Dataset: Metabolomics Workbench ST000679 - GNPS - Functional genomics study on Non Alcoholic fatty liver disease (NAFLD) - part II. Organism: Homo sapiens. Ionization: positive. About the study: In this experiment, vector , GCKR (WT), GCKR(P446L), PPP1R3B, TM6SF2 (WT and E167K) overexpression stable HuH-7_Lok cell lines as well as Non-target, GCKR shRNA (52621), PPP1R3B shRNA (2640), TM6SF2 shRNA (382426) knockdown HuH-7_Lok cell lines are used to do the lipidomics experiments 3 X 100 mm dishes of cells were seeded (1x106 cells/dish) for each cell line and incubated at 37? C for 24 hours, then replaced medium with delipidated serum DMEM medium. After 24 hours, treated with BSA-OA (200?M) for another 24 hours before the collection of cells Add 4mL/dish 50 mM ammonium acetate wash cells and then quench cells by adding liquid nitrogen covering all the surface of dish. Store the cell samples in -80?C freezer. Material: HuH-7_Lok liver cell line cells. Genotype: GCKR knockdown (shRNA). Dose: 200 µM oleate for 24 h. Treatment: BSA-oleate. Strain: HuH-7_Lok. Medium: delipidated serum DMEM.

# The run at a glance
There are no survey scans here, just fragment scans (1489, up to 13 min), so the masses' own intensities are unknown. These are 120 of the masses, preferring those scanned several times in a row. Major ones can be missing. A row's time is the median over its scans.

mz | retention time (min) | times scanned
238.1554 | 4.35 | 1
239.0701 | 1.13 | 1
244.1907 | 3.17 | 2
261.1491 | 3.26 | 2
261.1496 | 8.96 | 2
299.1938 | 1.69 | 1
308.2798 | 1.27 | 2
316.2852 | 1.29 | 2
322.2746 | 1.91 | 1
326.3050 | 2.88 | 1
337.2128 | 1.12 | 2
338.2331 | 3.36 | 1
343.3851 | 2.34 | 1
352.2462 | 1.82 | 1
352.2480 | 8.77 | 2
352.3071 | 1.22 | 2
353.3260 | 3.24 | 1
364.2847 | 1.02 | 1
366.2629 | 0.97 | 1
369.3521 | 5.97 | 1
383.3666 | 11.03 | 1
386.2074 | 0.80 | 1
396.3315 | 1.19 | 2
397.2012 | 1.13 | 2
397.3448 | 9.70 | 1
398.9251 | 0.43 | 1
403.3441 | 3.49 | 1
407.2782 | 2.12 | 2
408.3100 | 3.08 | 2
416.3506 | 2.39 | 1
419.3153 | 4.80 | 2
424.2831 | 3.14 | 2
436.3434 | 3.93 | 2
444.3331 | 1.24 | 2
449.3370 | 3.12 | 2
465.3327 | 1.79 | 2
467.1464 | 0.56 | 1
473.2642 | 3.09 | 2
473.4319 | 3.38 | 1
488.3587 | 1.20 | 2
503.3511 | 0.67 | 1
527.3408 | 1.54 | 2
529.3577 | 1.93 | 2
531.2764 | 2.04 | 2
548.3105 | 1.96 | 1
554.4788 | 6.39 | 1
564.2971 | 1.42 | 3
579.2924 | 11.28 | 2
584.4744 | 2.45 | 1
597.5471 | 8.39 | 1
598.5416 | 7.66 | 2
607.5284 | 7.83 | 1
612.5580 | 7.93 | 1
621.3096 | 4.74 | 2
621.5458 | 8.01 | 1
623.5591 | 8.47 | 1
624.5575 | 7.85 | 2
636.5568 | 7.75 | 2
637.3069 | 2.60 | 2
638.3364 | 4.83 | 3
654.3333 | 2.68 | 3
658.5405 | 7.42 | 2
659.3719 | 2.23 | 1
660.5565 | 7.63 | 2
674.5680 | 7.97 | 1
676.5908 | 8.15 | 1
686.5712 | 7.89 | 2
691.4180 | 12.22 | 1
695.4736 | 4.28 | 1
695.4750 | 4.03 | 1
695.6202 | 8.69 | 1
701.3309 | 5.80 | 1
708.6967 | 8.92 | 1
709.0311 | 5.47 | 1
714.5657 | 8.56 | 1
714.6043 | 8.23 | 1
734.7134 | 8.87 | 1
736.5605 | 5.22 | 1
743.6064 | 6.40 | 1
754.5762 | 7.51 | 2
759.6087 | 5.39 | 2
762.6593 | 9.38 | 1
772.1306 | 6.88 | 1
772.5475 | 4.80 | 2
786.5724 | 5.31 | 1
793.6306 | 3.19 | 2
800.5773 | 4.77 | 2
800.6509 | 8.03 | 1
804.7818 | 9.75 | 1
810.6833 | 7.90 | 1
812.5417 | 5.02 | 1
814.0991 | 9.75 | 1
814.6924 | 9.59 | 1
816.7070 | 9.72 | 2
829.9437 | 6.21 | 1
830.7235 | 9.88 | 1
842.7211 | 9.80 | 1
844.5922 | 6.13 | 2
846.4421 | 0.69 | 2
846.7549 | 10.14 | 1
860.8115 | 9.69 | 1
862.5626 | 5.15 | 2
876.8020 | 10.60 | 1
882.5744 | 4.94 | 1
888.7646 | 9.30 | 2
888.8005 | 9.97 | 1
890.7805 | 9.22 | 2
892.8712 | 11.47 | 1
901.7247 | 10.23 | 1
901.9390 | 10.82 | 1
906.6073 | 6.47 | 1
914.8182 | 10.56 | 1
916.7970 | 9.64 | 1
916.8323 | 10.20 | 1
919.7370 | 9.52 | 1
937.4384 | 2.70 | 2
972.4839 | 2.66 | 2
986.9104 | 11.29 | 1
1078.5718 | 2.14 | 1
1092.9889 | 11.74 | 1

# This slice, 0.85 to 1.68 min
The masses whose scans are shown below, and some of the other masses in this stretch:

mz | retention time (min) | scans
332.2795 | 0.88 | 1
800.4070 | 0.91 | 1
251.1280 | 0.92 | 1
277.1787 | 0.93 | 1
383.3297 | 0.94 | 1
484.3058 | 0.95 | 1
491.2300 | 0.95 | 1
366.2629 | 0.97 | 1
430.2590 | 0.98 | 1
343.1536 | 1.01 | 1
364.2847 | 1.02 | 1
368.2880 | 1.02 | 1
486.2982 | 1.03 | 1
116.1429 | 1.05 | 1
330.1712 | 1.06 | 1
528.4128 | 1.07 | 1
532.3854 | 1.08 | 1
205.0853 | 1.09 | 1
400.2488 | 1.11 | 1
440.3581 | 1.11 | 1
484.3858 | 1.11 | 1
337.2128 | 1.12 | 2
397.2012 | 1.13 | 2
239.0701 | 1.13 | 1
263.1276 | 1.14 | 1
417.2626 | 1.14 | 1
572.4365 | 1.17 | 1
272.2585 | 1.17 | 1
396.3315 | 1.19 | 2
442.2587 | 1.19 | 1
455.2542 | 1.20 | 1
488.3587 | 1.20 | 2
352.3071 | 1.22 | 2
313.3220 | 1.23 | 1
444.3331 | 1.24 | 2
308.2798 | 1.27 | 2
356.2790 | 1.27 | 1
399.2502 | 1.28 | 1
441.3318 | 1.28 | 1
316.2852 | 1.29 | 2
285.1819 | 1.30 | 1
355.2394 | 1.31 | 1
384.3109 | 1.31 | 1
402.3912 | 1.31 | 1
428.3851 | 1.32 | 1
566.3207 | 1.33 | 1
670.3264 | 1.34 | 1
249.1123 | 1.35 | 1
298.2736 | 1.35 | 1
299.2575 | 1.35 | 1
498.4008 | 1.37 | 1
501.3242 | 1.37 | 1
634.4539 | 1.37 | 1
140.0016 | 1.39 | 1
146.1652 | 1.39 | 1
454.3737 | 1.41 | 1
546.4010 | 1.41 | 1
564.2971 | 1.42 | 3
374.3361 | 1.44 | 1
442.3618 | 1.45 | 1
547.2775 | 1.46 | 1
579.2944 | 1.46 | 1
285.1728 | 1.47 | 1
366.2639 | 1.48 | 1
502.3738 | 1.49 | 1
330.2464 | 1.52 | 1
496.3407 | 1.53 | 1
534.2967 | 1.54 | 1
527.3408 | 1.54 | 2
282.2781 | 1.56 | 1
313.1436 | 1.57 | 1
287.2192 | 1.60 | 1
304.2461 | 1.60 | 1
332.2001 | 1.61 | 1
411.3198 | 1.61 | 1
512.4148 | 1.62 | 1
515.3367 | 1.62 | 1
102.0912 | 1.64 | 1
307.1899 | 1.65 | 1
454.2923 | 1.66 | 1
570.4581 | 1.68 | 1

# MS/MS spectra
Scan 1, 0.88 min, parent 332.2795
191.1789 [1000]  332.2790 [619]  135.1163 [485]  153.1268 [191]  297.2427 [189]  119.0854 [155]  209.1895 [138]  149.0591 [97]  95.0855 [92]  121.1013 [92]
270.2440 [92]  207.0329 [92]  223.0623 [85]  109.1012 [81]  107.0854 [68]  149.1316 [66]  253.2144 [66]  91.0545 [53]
Losses from the precursor: H2O + NH3 to 297.2427. Ion C18H38NO4+, likely [M+NH4]+ of C18H34O4; structure open.

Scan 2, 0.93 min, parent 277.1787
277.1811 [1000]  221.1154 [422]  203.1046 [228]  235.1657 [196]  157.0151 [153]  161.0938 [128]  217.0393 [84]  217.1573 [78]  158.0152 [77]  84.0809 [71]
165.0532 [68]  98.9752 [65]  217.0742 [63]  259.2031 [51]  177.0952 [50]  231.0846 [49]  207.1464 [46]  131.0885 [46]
Losses from the precursor: C4H8 to 221.1154, C2H4O2 to 217.1573. Fragments with one fitting formula: 84.0809 C5H10N+. No confident formula. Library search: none.

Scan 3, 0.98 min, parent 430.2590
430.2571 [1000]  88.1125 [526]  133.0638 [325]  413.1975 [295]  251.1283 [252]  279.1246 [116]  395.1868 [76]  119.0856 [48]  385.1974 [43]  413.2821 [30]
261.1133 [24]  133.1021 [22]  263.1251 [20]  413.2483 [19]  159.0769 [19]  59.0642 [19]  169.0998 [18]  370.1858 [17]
Fragments with one fitting formula: 119.0856 C9H11+, 88.1125 C5H14N+. No confident formula. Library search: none.

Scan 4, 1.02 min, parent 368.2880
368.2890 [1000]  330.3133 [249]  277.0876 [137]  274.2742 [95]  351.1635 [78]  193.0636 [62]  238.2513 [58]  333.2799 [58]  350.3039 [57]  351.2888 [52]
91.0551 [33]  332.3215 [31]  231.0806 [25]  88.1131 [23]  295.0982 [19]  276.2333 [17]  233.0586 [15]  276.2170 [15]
Fragments with one fitting formula: 91.0551 C7H7+, 88.1131 C5H14N+. No confident formula. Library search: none.

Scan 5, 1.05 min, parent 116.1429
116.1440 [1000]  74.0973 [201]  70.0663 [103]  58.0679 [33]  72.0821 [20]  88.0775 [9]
Ion C7H18N+, likely [M+H]+ of C7H17N; structure open. (p = 0.83) Likely class: Organonitrogen compounds.

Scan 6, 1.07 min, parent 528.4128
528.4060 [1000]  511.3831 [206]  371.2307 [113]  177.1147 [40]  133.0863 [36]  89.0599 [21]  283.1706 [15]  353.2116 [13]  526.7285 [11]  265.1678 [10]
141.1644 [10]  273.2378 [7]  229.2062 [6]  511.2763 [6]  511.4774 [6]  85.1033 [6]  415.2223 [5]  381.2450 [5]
Losses from the precursor: NH3 to 511.3831. [M+NH4]+ of C26H54O9; a weak lead is CCCCCCCCCCOCCOCCOCCOCCOCCOCCOCCOCCO or something close to it. (p = 0.55) Likely class: Organooxygen compounds.

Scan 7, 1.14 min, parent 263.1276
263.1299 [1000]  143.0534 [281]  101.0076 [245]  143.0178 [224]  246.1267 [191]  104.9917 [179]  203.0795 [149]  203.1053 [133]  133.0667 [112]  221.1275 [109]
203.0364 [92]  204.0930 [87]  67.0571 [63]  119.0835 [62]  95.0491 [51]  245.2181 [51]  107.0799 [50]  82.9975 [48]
Losses from the precursor: C2H4O2 to 203.1053. Tentative composition C15H19O4+.

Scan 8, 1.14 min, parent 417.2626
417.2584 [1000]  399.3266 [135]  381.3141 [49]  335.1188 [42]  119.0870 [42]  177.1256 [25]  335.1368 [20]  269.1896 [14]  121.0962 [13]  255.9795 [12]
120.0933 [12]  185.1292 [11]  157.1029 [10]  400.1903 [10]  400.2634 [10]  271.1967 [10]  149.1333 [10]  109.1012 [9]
Fragments with one fitting formula: 149.1333 C11H17+, 121.0962 C4H13N2O2+, 109.1012 C8H13+. No confident formula. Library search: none.

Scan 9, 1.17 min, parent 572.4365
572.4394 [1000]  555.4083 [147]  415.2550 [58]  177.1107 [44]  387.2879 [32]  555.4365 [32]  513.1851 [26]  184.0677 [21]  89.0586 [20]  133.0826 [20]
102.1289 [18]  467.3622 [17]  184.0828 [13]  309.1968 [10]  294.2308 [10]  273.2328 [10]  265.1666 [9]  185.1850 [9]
Losses from the precursor: NH3 to 555.4083. Tentative composition C28H62NO10+. (p = 0.57).
Candidates for C28H58O10 [M+NH4]+, with the chance of each: CCCCCCCCCCOCCOCCOCCOCCOCCOCCOCCOCCOCCO, p=39% | not listed, p=61%

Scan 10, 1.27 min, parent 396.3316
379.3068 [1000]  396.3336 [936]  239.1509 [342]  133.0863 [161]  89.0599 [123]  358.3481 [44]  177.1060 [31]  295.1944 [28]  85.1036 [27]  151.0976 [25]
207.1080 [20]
[M+NH4]+ of C20H42O6; a weak lead is 2-[2-[2-[2-(2-decoxyethoxy)ethoxy]ethoxy]ethoxy]ethanol, CCCCCCCCCCOCCOCCOCCOCCOCCO or something close to it. (p = 0.56) Likely class: Organooxygen compounds. This scan alone may not settle the call.

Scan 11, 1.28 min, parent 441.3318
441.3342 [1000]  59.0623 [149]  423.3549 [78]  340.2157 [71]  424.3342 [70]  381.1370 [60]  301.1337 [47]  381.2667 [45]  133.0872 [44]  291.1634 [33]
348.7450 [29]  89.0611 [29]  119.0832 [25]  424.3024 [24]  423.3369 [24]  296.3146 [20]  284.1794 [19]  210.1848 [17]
Losses from the precursor: NH3 to 424.3024. The ion is C24H45N2O5+. Another ion of the same compound would help confirm this.

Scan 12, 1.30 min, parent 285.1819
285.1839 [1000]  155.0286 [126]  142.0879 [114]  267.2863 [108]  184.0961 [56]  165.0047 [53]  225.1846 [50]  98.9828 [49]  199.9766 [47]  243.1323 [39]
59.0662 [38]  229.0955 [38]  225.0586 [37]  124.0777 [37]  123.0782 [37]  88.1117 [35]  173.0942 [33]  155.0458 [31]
Tentative composition C14H30KO3+. Another ion of the same compound would help confirm this.

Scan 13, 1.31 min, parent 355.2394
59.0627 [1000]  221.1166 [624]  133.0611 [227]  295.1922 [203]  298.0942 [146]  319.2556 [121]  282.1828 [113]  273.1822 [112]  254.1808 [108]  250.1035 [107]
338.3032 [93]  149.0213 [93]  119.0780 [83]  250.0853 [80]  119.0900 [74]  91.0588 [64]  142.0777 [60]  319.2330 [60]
Tentative composition C22H31N2O2+. Another ion of the same compound would help confirm this.

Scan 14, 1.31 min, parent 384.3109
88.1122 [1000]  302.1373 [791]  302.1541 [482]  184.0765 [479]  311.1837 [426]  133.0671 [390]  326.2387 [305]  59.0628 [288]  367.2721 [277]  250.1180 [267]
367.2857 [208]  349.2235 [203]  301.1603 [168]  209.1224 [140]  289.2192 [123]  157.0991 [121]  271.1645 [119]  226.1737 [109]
Losses from the precursor: NH3 to 367.2857. Fragments with one fitting formula: 88.1122 C5H14N+. No confident formula. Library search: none.

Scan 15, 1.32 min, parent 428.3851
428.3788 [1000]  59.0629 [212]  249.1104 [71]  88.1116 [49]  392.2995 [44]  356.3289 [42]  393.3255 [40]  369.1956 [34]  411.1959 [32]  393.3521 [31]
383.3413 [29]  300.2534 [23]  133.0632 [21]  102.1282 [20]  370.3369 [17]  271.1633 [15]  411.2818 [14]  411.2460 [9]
Fragments with one fitting formula: 102.1282 C6H16N+, 88.1116 C5H14N+. No confident formula. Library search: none.

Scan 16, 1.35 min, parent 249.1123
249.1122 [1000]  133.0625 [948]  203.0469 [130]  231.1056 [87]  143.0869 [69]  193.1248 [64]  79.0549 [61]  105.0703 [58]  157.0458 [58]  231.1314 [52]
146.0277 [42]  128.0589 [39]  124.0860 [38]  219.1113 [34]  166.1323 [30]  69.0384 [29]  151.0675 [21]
Fragments with one fitting formula: 105.0703 C8H9+, 79.0549 C6H7+. No confident formula. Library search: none.

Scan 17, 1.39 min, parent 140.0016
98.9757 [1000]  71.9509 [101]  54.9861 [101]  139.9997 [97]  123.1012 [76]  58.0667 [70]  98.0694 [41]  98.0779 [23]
Reads as inorganic or metal-containing ion. (p = 0.80)

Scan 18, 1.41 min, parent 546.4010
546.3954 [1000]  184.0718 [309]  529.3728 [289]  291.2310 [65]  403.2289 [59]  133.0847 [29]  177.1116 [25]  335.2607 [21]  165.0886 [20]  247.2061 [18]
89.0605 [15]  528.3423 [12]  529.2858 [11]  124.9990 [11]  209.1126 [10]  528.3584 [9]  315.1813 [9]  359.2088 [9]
Losses from the precursor: NH3 to 529.3728. No confident formula. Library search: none.

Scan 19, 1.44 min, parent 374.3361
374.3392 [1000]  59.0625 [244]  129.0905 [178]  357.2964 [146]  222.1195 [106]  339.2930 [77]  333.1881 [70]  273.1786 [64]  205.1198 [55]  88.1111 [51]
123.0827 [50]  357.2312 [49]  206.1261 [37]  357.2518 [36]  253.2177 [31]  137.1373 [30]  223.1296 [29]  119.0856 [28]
Fragments with one fitting formula: 119.0856 C9H11+, 88.1111 C5H14N+. No confident formula. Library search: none.

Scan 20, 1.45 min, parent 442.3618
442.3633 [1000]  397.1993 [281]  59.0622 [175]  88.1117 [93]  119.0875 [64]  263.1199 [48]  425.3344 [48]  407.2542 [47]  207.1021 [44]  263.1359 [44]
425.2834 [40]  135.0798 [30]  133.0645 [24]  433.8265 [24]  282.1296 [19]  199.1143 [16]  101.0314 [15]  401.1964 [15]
Losses from the precursor: NH3 to 425.3344. Fragments with one fitting formula: 88.1117 C5H14N+. No confident formula. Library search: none.

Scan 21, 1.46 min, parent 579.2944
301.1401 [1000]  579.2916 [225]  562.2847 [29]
Tentative composition C32H44NaO8+. This scan alone may not settle the call. (p = 0.81)

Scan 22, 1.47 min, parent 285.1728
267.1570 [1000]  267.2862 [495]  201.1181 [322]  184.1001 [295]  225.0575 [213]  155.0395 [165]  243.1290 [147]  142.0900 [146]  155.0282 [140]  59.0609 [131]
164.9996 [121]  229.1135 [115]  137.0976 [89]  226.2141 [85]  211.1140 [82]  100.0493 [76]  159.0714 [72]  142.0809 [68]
Fragments with one fitting formula: 100.0493 C3H6N3O+, 59.0609 C2H7N2+. No confident formula. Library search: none.

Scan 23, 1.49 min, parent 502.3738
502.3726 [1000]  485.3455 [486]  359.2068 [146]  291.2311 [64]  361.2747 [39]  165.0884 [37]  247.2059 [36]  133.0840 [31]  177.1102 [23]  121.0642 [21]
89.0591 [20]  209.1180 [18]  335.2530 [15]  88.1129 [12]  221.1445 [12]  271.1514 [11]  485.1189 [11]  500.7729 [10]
Losses from the precursor: NH3 to 485.3455. Ion C27H52NO7+, likely [M+NH4]+ of C27H48O7; structure open. (p = 0.90). Likely class: Benzene and substituted derivatives.
Candidates for C27H48O7 [M+NH4]+, with the chance of each: CCCCCCC(C)(C)c1ccc(OCCOCCOCCOCCOCCOCCO)cc1, p=13% | CCCCCCCCCc1ccc(OCCOCCOCCOCCOCCOCCO)cc1, p=12% | not listed, p=75%

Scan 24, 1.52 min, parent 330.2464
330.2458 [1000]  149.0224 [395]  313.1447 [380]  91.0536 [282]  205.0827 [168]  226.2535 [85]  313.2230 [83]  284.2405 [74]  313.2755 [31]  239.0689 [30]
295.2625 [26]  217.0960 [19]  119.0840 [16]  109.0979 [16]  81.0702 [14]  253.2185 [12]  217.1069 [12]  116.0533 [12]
Losses from the precursor: CH2O2 to 284.2405. Assigned product ions: 284.2405 C17H34NS+, 226.2535 C15H32N+, 91.0536 C7H7+. Ion C18H36NO2S+, likely [M+H]+ of C18H35NO2S; structure open.

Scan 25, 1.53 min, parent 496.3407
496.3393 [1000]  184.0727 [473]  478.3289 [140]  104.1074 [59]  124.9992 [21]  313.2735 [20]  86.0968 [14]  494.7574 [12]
Level 3: LPC 16:0 | C24H50NO7P | [M+H]+. The spectrum gives chain length, not branching or attachment site.

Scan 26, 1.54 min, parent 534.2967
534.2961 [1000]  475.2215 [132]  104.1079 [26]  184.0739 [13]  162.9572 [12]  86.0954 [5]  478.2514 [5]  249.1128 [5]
Elutes with scan 25, and the two masses fit one molecule, C24H50NO7P, as [M+H]+ there and [M+K]+ here. So this ion is probably C24H50KNO7P+.

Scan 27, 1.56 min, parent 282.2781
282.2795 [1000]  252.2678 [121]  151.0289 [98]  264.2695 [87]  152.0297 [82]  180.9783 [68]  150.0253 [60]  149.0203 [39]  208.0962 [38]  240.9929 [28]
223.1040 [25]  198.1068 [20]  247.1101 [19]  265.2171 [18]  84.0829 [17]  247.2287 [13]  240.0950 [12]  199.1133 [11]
Losses from the precursor: CH2O to 252.2678. Tentative composition C18H36NO+.

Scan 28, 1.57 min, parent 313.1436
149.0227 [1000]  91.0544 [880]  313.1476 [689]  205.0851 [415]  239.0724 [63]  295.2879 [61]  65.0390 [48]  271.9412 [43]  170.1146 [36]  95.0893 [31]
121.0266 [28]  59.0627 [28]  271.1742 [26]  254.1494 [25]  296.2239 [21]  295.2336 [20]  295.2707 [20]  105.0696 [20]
Fragments with one fitting formula: 91.0544 C7H7+. Formula candidates: C19H21O4+, score 0.86. Top candidate: [M+H]+ of C19H20O4. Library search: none.

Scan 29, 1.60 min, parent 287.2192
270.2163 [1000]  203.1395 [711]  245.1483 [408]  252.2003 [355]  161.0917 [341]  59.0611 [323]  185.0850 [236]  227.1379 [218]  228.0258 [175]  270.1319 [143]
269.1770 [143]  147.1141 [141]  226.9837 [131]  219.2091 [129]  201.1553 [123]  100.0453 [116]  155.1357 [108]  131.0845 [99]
Fragments with one fitting formula: 59.0611 C2H7N2+. No confident formula. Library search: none.

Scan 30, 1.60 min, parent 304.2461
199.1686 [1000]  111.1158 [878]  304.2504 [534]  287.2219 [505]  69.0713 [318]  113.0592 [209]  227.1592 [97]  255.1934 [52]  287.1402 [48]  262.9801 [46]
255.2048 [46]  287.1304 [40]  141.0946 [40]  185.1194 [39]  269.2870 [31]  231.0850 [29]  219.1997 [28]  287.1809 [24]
Likely 2,2,4-Trimethyl-1,3-pentadienol diisobutyrate, CC(C)C(=O)OCC(C)(C)C(OC(=O)C(C)C)C(C)C (C16H30O4, [M+NH4]+). (p = 0.87). Likely class: Carboxylic acids and derivatives.
Candidates for C16H30O4 [M+NH4]+, with the chance of each: 2,2,4-Trimethyl-1,3-pentadienol diisobutyrate, CC(C)C(=O)OCC(C)(C)C(OC(=O)C(C)C)C(C)C, p=87% | not listed, p=13%

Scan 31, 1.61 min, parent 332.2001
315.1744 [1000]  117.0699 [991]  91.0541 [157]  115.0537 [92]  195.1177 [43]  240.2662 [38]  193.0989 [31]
Losses from the precursor: NH3 to 315.1744. Tentative composition C23H26NO+. (p = 0.88)

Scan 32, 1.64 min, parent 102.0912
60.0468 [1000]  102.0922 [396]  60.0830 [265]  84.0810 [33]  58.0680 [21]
Tentative composition C5H12NO+.

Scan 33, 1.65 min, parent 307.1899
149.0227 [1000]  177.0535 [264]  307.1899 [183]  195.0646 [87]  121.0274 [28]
Fragment formulas: 177.0535 C10H9O3+, 149.0227 C8H5O3+. [M+H]+ of C18H26O4; a weak lead is 2-O-(3-methylbutyl) 1-O-pentyl benzene-1,2-dicarboxylate, CCCCCOC(=O)c1ccccc1C(=O)OCCC(C)C or something close to it. (p = 0.51) Likely class: Benzene and substituted derivatives.

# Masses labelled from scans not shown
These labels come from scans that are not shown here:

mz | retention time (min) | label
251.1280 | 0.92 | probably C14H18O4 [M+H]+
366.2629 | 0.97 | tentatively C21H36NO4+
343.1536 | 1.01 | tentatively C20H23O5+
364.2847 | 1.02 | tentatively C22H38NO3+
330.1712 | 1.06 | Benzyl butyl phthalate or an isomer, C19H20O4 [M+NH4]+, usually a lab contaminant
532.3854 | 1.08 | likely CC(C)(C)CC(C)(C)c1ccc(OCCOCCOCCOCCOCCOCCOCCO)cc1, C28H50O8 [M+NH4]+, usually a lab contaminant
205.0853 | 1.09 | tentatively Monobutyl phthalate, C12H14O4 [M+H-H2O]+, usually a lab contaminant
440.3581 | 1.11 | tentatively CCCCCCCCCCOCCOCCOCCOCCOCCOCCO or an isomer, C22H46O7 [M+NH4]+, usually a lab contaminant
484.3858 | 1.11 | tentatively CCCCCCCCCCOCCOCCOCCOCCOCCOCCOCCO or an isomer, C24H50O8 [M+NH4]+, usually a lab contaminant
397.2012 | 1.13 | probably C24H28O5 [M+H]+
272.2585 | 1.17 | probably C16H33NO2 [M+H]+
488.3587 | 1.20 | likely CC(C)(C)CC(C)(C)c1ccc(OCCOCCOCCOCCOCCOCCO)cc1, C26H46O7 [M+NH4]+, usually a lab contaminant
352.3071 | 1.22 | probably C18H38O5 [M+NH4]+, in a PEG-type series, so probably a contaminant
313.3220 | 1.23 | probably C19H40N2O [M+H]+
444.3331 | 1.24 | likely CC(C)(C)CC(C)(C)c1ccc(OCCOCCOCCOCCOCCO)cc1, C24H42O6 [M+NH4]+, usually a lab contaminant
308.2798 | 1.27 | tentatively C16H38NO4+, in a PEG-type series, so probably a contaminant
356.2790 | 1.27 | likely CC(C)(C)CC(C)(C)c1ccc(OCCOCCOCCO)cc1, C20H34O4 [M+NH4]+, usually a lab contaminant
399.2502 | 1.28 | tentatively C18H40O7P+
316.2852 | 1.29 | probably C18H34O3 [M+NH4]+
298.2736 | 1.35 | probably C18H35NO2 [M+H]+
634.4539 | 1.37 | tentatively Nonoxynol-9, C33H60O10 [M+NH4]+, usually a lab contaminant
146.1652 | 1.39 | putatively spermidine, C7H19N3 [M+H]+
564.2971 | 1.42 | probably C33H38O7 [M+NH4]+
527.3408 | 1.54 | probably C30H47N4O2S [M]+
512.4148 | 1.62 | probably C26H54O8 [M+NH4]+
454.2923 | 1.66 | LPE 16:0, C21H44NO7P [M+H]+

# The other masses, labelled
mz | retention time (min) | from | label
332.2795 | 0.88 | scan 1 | probably C18H34O4 [M+NH4]+
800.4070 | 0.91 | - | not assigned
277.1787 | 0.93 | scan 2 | not assigned
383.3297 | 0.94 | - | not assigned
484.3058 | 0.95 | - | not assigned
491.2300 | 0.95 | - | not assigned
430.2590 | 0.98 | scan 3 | not assigned
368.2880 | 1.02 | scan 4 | not assigned
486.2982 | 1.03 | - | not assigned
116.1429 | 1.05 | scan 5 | probably C7H17N [M+H]+
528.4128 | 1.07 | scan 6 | tentatively CCCCCCCCCCOCCOCCOCCOCCOCCOCCOCCOCCO or an isomer, C26H54O9 [M+NH4]+, usually a lab contaminant
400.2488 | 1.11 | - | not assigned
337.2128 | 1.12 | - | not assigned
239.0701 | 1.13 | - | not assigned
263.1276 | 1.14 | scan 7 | tentatively C15H19O4+
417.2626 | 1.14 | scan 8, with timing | probably [M+K]+ of the molecule that gives 396.3315 (C20H42O6), usually a lab contaminant
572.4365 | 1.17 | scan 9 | tentatively C28H62NO10+, in a PEG-type series, so probably a contaminant
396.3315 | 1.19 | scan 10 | tentatively 2-[2-[2-[2-(2-decoxyethoxy)ethoxy]ethoxy]ethoxy]ethanol or an isomer, C20H42O6 [M+NH4]+, usually a lab contaminant
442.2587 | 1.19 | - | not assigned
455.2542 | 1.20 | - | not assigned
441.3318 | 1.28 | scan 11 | probably C24H45N2O5+
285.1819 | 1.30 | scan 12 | tentatively C14H30KO3+
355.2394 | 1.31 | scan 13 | tentatively C22H31N2O2+
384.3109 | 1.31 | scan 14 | not assigned
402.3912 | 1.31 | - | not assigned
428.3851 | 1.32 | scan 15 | not assigned
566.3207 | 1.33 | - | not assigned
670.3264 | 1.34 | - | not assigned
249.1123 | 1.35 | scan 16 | not assigned
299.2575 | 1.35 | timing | probably [M+H]+ of the molecule that gives 316.2852 (C18H34O3)
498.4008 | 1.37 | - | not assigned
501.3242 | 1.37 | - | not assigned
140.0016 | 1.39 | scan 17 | probably an inorganic or metal-containing ion
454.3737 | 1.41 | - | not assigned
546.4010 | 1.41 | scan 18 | not assigned
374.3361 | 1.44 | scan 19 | not assigned
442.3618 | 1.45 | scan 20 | not assigned
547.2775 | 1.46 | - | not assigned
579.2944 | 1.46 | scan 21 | tentatively C32H44NaO8+
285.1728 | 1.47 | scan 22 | not assigned
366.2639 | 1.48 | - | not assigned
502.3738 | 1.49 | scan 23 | probably C27H48O7 [M+NH4]+
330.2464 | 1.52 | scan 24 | probably C18H35NO2S [M+H]+
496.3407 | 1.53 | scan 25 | LPC 16:0, C24H50NO7P [M+H]+
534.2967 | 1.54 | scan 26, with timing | probably [M+K]+ of the molecule that gives 496.3407 (LPC 16:0)
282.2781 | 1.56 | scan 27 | tentatively C18H36NO+
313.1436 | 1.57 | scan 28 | not assigned
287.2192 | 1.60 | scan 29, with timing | probably [M+H]+ of the molecule that gives 304.2461 (C16H30O4), usually a lab contaminant
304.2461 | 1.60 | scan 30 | likely 2,2,4-Trimethyl-1,3-pentadienol diisobutyrate, C16H30O4 [M+NH4]+, usually a lab contaminant
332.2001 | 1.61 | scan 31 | tentatively C23H26NO+
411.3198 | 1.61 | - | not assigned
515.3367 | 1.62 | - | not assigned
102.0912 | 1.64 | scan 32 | tentatively C5H12NO+
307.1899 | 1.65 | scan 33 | tentatively 2-O-(3-methylbutyl) 1-O-pentyl benzene-1,2-dicarboxylate or an isomer, C18H26O4 [M+H]+, usually a lab contaminant
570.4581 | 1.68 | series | probably an ethoxylated polymer, one of a series 44.026 Da apart in neutral mass

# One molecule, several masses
- At 1.19 min, 2 masses probably come from one molecule, tentatively 2-[2-[2-[2-(2-decoxyethoxy)ethoxy]ethoxy]ethoxy]ethanol or an isomer (C20H42O6), usually a lab contaminant: 396.3315 [M+NH4]+ and 417.2626 [M+K]+.
- At 1.29 min, 2 masses probably come from one molecule, C18H34O3: 316.2852 [M+NH4]+ and 299.2575 [M+H]+.
- At 1.53 min, 2 masses probably come from one molecule, LPC 16:0 (C24H50NO7P): 496.3407 [M+H]+ and 534.2967 [M+K]+.
- At 1.60 min, 2 masses probably come from one molecule, likely 2,2,4-Trimethyl-1,3-pentadienol diisobutyrate (C16H30O4), usually a lab contaminant: 304.2461 [M+NH4]+ and 287.2192 [M+H]+.